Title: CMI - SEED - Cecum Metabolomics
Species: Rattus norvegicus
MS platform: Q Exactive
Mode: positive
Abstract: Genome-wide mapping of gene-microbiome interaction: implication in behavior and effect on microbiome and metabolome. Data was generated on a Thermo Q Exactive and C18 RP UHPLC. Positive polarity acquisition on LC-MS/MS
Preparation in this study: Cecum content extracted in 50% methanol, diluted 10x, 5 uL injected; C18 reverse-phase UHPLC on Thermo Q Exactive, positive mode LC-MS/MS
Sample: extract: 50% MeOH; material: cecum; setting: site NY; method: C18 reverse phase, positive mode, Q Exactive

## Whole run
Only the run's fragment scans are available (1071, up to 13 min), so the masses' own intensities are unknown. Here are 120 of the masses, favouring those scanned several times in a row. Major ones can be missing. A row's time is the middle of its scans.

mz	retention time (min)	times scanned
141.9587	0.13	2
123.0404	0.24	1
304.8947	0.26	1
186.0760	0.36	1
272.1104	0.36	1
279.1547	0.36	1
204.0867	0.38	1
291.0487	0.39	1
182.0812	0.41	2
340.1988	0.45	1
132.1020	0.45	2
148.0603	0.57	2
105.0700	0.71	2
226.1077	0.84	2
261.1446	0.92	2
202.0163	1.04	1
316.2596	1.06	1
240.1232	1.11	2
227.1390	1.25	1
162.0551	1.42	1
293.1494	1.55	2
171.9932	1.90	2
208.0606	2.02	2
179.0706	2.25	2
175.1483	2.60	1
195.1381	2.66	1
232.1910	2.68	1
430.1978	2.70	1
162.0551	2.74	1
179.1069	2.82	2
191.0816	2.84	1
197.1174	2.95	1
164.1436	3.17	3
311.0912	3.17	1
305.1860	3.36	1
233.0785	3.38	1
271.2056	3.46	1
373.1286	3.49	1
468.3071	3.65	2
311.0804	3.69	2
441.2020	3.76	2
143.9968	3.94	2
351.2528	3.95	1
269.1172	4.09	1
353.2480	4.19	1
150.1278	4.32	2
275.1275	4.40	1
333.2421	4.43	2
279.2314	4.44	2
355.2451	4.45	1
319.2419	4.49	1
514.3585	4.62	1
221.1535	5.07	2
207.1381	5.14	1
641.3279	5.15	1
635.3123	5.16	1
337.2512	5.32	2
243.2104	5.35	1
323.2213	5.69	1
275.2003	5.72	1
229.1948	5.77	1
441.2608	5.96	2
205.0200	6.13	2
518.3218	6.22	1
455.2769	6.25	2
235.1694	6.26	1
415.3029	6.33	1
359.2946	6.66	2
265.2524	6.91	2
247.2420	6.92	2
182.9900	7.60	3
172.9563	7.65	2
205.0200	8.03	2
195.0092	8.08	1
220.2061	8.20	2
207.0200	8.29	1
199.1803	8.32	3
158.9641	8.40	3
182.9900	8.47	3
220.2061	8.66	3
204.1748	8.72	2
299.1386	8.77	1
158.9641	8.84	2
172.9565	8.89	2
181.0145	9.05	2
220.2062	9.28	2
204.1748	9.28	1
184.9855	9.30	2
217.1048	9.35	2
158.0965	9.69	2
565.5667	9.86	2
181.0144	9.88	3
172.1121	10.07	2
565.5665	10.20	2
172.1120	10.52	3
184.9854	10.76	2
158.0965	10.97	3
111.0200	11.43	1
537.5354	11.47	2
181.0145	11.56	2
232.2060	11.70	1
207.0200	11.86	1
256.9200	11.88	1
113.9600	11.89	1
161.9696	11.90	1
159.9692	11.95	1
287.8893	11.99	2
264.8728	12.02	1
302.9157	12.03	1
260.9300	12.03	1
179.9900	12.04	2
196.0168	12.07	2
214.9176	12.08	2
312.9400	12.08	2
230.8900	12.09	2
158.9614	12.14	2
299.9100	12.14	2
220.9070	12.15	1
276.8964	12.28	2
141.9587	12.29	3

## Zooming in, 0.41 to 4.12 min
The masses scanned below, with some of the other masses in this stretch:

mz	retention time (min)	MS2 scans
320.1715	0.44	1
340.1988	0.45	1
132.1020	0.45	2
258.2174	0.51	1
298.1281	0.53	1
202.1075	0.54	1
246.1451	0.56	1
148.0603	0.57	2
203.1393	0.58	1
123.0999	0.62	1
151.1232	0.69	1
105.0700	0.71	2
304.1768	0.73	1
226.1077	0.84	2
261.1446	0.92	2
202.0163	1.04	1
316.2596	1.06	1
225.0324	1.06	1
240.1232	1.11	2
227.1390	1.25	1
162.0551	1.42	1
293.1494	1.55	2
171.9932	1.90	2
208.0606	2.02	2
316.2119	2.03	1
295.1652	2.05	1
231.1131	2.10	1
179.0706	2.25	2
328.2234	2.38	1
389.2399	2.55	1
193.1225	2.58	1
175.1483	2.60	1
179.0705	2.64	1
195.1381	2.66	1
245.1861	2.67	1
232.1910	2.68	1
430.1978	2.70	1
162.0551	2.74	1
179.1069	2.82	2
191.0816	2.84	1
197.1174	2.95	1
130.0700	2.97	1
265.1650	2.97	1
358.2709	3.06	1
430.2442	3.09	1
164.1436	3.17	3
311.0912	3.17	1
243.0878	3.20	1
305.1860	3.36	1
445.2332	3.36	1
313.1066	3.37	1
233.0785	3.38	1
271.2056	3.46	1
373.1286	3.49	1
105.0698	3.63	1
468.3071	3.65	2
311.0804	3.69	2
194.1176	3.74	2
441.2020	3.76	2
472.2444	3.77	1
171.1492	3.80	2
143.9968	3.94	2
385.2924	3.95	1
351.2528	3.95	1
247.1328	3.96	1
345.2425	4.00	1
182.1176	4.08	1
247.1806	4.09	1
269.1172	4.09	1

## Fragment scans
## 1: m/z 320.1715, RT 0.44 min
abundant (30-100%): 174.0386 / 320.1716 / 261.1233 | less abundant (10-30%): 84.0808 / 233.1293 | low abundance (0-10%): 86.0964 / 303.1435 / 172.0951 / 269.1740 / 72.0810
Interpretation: Ion formula C15H22N5O3+; adduct and structure open. This scan alone may not settle the call.

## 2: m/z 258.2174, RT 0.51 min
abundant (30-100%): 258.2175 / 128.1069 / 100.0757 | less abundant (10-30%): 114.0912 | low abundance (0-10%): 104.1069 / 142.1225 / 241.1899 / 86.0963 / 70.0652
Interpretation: Likely formula C13H27N3O2 ([M+H]+, ion C13H28N3O2+).
Peak assignments:
- 100.0757 = C5H10NO+
- 104.1069 = C5H14NO+
- 114.0912 = C6H12NO+
- 128.1069 = C7H14NO+
- 142.1225 = C8H16NO+
- 258.2175 = precursor
Chance of each structure for C13H27N3O2 [M+H]+:
- CCCC(=O)NCCCCNCCCNC(C)=O (in silico): 0.12
- CCCC(=O)NCCCNCCCCNC(C)=O (in silico): 0.07
- other: 0.81

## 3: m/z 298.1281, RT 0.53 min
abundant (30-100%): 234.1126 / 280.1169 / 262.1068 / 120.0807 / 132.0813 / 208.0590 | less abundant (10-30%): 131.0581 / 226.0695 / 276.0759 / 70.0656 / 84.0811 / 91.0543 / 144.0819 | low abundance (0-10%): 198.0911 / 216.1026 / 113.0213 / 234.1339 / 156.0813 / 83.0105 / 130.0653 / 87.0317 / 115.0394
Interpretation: Ion formula probably C14H20NO6+.
Peak assignments:
- 70.0656 = C4H8N+
- 84.0811 = C5H10N+
- 91.0543 = C7H7+
- 115.0394 = C5H7O3+
- 120.0807 = C8H10N+
- 130.0653 = C9H8N+
- 132.0813 = C9H10N+
- 156.0813 = C11H10N+
- 198.0911 = C13H12NO+
- 216.1026 = C13H14NO2+
- 234.1126 = C13H16NO3+
- 262.1068 = C14H16NO4+
- 280.1169 = C14H18NO5+

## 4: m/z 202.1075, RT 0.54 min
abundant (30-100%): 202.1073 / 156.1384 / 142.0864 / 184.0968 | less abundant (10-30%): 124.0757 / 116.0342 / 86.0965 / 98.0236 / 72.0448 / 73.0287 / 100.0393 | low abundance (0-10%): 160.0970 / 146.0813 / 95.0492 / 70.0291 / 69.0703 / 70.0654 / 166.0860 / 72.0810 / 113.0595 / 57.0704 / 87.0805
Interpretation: Likely pantothenic acid, CC(C)(CO)C(O)C(=O)NCCC(=O)O (C9H17NO5, [M+H-H2O]+).
Peak assignments:
- 57.0704 = C4H9+
- 69.0703 = C5H9+
- 70.0291 = C3H4NO+
- 70.0654 = C4H8N+
- 72.0448 = C3H6NO+
- 72.0810 = C4H10N+
- 73.0287 = C3H5O2+
- 86.0965 = C5H12N+
- 87.0805 = C5H11O+
- 95.0492 = C6H7O+
- 98.0236 = C4H4NO2+
- 100.0393 = C4H6NO2+
- 113.0595 = C6H9O2+
- 116.0342 = C4H6NO3+
- 124.0757 = C7H10NO+
- 142.0864 = C7H12NO2+
- 146.0813 = C6H12NO3+
- 160.0970 = C7H14NO3+
- 166.0860 = C9H12NO2+
- 184.0968 = C9H14NO3+
- 202.1073 = precursor
Chance of each structure for C9H17NO5 [M+H-H2O]+:
- pantothenic acid, CC(C)(CO)C(O)C(=O)NCCC(=O)O: 0.84
- other: 0.16

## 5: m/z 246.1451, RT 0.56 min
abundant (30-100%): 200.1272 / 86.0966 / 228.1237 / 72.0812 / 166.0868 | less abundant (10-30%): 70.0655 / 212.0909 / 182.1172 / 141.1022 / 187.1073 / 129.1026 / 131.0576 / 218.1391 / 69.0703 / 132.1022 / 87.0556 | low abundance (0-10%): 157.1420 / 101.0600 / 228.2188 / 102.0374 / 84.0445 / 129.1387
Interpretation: Likely formula C10H19N3O4 ([M+H]+, ion C10H20N3O4+). Class: Carboxylic acids and derivatives.
Peak assignments:
- 69.0703 = C5H9+
- 70.0655 = C4H8N+
- 72.0812 = C4H10N+
- 84.0445 = C4H6NO+
- 86.0966 = C5H12N+
- 87.0556 = C3H7N2O+
- 101.0600 = C5H9O2+
- 129.1026 = C6H13N2O+
- 129.1387 = C7H17N2+
- 132.1022 = C6H14NO2+
- 141.1022 = C7H13N2O+
- 166.0868 = C9H12NO2+
- 187.1073 = C8H15N2O3+

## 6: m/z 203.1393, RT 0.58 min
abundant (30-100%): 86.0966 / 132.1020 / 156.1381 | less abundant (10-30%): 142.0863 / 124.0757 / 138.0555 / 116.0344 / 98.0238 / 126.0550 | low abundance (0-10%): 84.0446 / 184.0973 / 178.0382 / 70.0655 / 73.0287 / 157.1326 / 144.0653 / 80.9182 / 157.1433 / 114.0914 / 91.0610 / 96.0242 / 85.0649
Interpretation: Likely formula C9H18N2O3 ([M+H]+, ion C9H19N2O3+). Class: Carboxylic acids and derivatives.
Peak assignments:
- 70.0655 = C4H8N+
- 73.0287 = C3H5O2+
- 84.0446 = C4H6NO+
- 85.0649 = C5H9O+
- 86.0966 = C5H12N+
- 98.0238 = C4H4NO2+
- 114.0914 = C6H12NO+
- 116.0344 = C4H6NO3+
- 124.0757 = C7H10NO+
- 126.0550 = C6H8NO2+
- 132.1020 = C6H14NO2+
- 142.0863 = C7H12NO2+
- 144.0653 = C6H10NO3+
- 157.1326 = C8H17N2O+
Chance of each structure for C9H18N2O3 [M+H]+:
- Ala-Leu, CC(C)CC(NC(=O)C(C)N)C(=O)O: 0.06
- 2-(3-aminopropanoylamino)-3-methylpentanoic acid, CCC(C)C(NC(=O)CCN)C(=O)O: 0.05
- Ala-Ile, CCC(C)C(NC(=O)C(C)N)C(=O)O: 0.04
- other: 0.85

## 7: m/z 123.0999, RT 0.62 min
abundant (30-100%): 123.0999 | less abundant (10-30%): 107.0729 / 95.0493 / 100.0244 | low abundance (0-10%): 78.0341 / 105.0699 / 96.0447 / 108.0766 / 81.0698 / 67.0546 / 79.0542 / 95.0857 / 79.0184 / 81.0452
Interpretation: Ion formula probably C8H12N+. The selected precursor is its M+1 isotope peak.

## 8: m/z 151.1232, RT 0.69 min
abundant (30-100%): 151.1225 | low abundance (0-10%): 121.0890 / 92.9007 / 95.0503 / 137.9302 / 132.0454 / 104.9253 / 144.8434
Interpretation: Ion formula probably C9H15N2+.

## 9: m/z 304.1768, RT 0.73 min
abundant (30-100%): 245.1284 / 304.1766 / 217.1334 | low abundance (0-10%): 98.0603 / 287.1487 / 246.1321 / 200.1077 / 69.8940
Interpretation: [M+H]+ of C15H21N5O2; probably N=C(N)NCCCC1NC(=O)C(Cc2ccccc2)NC1=O or a near isomer. Class: Carboxylic acids and derivatives.
Peak assignments:
- 98.0603 = C5H8NO+
- 217.1334 = C13H17N2O+
- 245.1284 = C14H17N2O2+
- 304.1766 = precursor

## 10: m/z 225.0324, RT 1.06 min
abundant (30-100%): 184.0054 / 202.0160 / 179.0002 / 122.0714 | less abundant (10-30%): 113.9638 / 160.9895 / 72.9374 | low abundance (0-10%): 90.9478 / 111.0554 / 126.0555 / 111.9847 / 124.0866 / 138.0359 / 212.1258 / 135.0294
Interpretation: Likely iron adduct ion: FeC8H13N2O2+.

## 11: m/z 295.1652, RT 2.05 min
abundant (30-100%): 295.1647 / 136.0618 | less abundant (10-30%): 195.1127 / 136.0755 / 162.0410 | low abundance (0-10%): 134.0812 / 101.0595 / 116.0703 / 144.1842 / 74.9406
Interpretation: Ion formula C15H23N2O4+; adduct and structure open. This scan alone may not settle the call.
Peak assignments:
- 101.0595 = C5H9O2+
- 116.0703 = C5H10NO2+
- 134.0812 = C5H12NO3+
- 136.0755 = C8H10NO+
- 195.1127 = C10H15N2O2+
- 295.1647 = precursor

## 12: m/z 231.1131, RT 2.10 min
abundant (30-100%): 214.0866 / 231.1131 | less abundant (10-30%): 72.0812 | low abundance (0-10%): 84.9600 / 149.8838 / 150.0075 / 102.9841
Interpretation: Ion formula C13H15N2O2+; adduct and structure open. This scan alone may not settle the call.
Peak assignments:
- 72.0812 = C4H10N+
- 214.0866 = C13H12NO2+
- 231.1131 = precursor

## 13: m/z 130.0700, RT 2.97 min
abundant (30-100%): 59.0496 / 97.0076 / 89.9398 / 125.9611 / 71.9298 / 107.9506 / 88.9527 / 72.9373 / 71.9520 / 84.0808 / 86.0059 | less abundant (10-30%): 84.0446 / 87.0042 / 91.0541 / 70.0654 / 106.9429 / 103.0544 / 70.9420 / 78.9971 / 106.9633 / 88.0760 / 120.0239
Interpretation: Low-mass fragments fit 84.0808 C5H10N+, 70.0654 C4H8N+.

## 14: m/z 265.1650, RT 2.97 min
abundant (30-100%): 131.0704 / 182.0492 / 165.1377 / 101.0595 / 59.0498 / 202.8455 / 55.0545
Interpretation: Ion formula probably C12H25O6+. Another ion of the same compound would help confirm this.
Peak assignments:
- 55.0545 = C4H7+
- 59.0498 = C3H7O+
- 101.0595 = C5H9O2+
- 131.0704 = C6H11O3+

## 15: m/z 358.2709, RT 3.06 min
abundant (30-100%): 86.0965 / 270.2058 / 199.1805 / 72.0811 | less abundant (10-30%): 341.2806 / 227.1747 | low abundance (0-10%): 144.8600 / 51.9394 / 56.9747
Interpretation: Likely formula C18H35N3O4 ([M+H]+, ion C18H36N3O4+).
Peak assignments:
- 72.0811 = C4H10N+
- 86.0965 = C5H12N+
- 199.1805 = C11H23N2O+
- 227.1747 = C12H23N2O2+
- 270.2058 = C15H28NO3+
Chance of each structure for C18H35N3O4 [M+H]+:
- Leu-leu-leu, CC(C)CC(N)C(=O)NC(CC(C)C)C(=O)NC(CC(C)C)C(=O)O: 0.15
- Ile-Ile-Ile, CCC(C)C(N)C(=O)NC(C(=O)NC(C(=O)O)C(C)CC)C(C)CC: 0.04
- other: 0.81

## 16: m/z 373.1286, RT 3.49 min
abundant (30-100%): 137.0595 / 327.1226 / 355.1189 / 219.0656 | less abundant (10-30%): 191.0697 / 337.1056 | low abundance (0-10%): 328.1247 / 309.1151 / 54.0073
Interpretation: Likely formula C20H20O7 ([M+H]+, ion C20H21O7+).
Peak assignments:
- 137.0595 = C8H9O2+
- 191.0697 = C11H11O3+
- 219.0656 = C12H11O4+
- 327.1226 = C19H19O5+
- 355.1189 = C20H19O6+

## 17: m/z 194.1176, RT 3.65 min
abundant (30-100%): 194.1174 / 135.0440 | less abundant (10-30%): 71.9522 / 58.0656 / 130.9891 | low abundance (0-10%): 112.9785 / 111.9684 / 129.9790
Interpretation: Likely formula C11H16NO2 ([M]+, ion C11H16NO2+).
Peak assignments:
- 58.0656 = C3H8N+
- 135.0440 = C8H7O2+
- 194.1174 = precursor
Chance of each structure for C11H16NO2 [M]+:
- (4-carboxyphenyl)methyl-trimethylazanium, C[N+](C)(C)Cc1ccc(C(=O)O)cc1: 0.48
- (3-carboxyphenyl)methyl-trimethylazanium, C[N+](C)(C)Cc1cccc(C(=O)O)c1: 0.03
- other: 0.49

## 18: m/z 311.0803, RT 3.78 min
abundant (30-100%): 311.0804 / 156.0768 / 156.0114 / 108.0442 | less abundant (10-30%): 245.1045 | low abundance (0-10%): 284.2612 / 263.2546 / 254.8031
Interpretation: Likely Sulfadimethoxine, COc1cc(NS(=O)(=O)c2ccc(N)cc2)nc(OC)n1 (C12H14N4O4S, [M+H]+). Class: Benzene and substituted derivatives.
Peak assignments:
- 108.0442 = C6H6NO+
- 156.0114 = C6H6NO2S+
- 156.0768 = C6H10N3O2+
- 311.0804 = precursor
Chance of each structure for C12H14N4O4S [M+H]+:
- Sulfadimethoxine, COc1cc(NS(=O)(=O)c2ccc(N)cc2)nc(OC)n1: 0.76
- sulphamoprine, COc1cc(OC)nc(NS(=O)(=O)c2ccc(N)cc2)n1: 0.09
- Sulfadoxine, COc1ncnc(NS(=O)(=O)c2ccc(N)cc2)c1OC: 0.05
- other: 0.10

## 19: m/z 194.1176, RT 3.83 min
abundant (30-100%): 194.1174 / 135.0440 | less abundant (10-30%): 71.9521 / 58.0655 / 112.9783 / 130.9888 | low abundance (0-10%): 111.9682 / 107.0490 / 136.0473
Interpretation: Likely formula C11H16NO2 ([M]+, ion C11H16NO2+).
Peak assignments:
- 58.0655 = C3H8N+
- 135.0440 = C8H7O2+
- 194.1174 = precursor
Chance of each structure for C11H16NO2 [M]+:
- (4-carboxyphenyl)methyl-trimethylazanium, C[N+](C)(C)Cc1ccc(C(=O)O)cc1: 0.48
- (3-carboxyphenyl)methyl-trimethylazanium, C[N+](C)(C)Cc1cccc(C(=O)O)c1: 0.03
- other: 0.49

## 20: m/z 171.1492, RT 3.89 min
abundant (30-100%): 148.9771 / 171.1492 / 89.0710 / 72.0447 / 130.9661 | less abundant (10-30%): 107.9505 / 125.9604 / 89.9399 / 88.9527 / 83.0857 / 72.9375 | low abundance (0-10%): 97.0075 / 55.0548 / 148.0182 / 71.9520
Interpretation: Ion formula probably C9H19N2O+.

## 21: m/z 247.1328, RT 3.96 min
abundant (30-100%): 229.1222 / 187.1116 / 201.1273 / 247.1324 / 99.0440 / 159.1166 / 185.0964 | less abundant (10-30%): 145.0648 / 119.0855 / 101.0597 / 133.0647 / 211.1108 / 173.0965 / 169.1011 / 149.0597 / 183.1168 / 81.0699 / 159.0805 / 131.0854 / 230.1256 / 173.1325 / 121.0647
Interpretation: Ion formula C15H19O3+; adduct and structure open.
Peak assignments:
- 81.0699 = C6H9+
- 99.0440 = C5H7O2+
- 101.0597 = C5H9O2+
- 119.0855 = C9H11+
- 121.0647 = C8H9O+
- 131.0854 = C10H11+
- 133.0647 = C9H9O+
- 145.0648 = C10H9O+
- 149.0597 = C9H9O2+
- 159.0805 = C11H11O+
- 159.1166 = C12H15+
- 169.1011 = C13H13+
- 173.0965 = C12H13O+
- 173.1325 = C13H17+
- 183.1168 = C14H15+
- 185.0964 = C13H13O+
- 187.1116 = C13H15O+
- 201.1273 = C14H17O+
- 211.1108 = C15H15O+
- 229.1222 = C15H17O2+
- 247.1324 = precursor

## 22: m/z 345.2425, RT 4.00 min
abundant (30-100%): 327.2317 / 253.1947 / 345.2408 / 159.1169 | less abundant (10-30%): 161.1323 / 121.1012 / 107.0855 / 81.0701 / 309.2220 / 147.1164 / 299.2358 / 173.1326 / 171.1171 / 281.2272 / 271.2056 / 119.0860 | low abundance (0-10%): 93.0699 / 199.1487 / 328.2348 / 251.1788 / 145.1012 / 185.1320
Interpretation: Ion formula C22H33O3+; adduct and structure open.
Peak assignments:
- 81.0701 = C6H9+
- 93.0699 = C7H9+
- 107.0855 = C8H11+
- 119.0860 = C9H11+
- 121.1012 = C9H13+
- 145.1012 = C11H13+
- 147.1164 = C11H15+
- 159.1169 = C12H15+
- 161.1323 = C12H17+
- 171.1171 = C13H15+
- 173.1326 = C13H17+
- 185.1320 = C14H17+
- 199.1487 = C15H19+
- 251.1788 = C19H23+
- 253.1947 = C19H25+
- 271.2056 = C19H27O+
- 281.2272 = C21H29+
- 299.2358 = C21H31O+
- 309.2220 = C22H29O+
- 327.2317 = C22H31O2+
- 345.2408 = precursor
Chance of each structure:
- Dinorhyocholic acid, CC(C(=O)O)C1CCC2C3C(O)C(O)C4CC(O)CCC4(C)C3CCC12C as [M+H-2H2O]+: 0.17
- CC1C(=O)OC2CC3C4CCC5CC6OC6CC5(C)C4CCC3(C)C21 as [M+H]+: 0.09
- CC1C(=O)OC2CC3C4CCC5CC(O)C(O)CC5(C)C4CCC3(C)C21 as [M+H-H2O]+: 0.07
- CC(C(=O)O)C1CCC2C3CC(=O)C45CC4CCC5(C)C3CCC12C as [M+H]+: 0.04
- CC1C(=O)OC2CC3C4CCC5CC(=O)CCC5(C)C4CCC3(C)C21 as [M+H]+: 0.04
- other: 0.59

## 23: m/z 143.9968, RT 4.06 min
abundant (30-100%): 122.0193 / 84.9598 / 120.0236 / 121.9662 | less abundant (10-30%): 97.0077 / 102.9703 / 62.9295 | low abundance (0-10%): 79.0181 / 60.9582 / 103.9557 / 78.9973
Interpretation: Likely inorganic or metal-containing ion. This scan alone may not settle the call.

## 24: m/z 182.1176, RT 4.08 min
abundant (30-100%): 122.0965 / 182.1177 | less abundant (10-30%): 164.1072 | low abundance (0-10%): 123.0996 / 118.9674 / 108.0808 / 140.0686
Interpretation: Ion formula C10H16NO2+; adduct and structure open.
Peak assignments:
- 122.0965 = C8H12N+
- 164.1072 = C10H14NO+
- 182.1177 = precursor

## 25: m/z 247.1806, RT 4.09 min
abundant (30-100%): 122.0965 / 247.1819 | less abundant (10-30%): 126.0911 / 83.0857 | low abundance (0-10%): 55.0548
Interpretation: Ion formula C15H23N2O+; adduct and structure open.
Peak assignments:
- 83.0857 = C6H11+
- 122.0965 = C8H12N+
- 126.0911 = C7H12NO+
- 247.1819 = precursor

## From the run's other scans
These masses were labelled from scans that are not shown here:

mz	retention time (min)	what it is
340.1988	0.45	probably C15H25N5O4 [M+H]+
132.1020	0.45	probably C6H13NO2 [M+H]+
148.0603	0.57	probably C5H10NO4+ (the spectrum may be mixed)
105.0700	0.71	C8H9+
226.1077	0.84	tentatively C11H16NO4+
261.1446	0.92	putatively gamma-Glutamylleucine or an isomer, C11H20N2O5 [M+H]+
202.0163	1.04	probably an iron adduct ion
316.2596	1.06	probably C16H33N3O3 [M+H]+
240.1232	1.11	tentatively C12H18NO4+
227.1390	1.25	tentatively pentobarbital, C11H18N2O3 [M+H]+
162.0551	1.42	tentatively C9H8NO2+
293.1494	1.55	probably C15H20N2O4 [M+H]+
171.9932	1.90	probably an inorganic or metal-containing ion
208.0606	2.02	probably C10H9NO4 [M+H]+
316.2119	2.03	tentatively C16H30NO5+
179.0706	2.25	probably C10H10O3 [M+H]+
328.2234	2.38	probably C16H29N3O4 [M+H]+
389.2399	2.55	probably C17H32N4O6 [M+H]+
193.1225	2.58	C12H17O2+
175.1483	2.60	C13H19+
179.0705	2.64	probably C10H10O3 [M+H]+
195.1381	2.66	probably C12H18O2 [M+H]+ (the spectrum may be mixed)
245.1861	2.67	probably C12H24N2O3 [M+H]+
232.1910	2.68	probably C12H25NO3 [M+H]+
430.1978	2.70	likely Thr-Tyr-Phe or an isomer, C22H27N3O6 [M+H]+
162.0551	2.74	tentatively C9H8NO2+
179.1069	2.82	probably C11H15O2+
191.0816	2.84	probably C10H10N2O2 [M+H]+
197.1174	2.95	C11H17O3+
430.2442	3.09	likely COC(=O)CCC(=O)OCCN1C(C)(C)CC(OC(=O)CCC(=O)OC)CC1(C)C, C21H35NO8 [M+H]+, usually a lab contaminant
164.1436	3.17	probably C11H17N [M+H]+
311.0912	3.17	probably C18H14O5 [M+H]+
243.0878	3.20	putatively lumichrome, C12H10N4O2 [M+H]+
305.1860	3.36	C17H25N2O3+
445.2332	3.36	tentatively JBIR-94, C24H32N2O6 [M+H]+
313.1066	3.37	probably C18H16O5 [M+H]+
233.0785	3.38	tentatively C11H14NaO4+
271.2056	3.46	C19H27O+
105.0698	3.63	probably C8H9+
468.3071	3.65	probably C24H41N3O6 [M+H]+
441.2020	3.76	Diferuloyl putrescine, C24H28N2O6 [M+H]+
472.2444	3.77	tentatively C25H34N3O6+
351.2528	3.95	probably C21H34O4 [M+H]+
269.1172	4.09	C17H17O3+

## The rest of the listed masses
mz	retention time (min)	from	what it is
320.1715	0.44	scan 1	probably C15H22N5O3+
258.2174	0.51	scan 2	probably C13H27N3O2 [M+H]+
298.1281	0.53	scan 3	tentatively C14H20NO6+
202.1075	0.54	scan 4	likely pantothenic acid, C9H17NO5 [M+H-H2O]+
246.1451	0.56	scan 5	probably C10H19N3O4 [M+H]+
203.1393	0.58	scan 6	probably C9H18N2O3 [M+H]+
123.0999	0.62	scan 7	perhaps an isotope peak of C8H12N+
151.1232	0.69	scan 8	tentatively C9H15N2+
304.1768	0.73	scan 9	likely N=C(N)NCCCC1NC(=O)C(Cc2ccccc2)NC1=O or an isomer, C15H21N5O2 [M+H]+
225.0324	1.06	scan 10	probably an iron adduct ion
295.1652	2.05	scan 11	probably C15H23N2O4+
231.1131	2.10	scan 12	probably C13H15N2O2+
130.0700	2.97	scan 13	unknown
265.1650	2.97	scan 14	tentatively C12H25O6+
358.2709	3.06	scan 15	probably C18H35N3O4 [M+H]+
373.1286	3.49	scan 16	probably C20H20O7 [M+H]+
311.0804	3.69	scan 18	likely Sulfadimethoxine, C12H14N4O4S [M+H]+, often an added standard
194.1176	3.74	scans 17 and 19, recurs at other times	probably C11H16NO2 [M]+ (perhaps background, or a peak's tail)
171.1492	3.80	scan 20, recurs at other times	tentatively C9H19N2O+ (perhaps background, or a peak's tail)
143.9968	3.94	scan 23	probably an inorganic or metal-containing ion
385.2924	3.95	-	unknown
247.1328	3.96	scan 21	C15H19O3+
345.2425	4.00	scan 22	C22H33O3+
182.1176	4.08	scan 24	C10H16NO2+
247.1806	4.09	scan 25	C15H23N2O+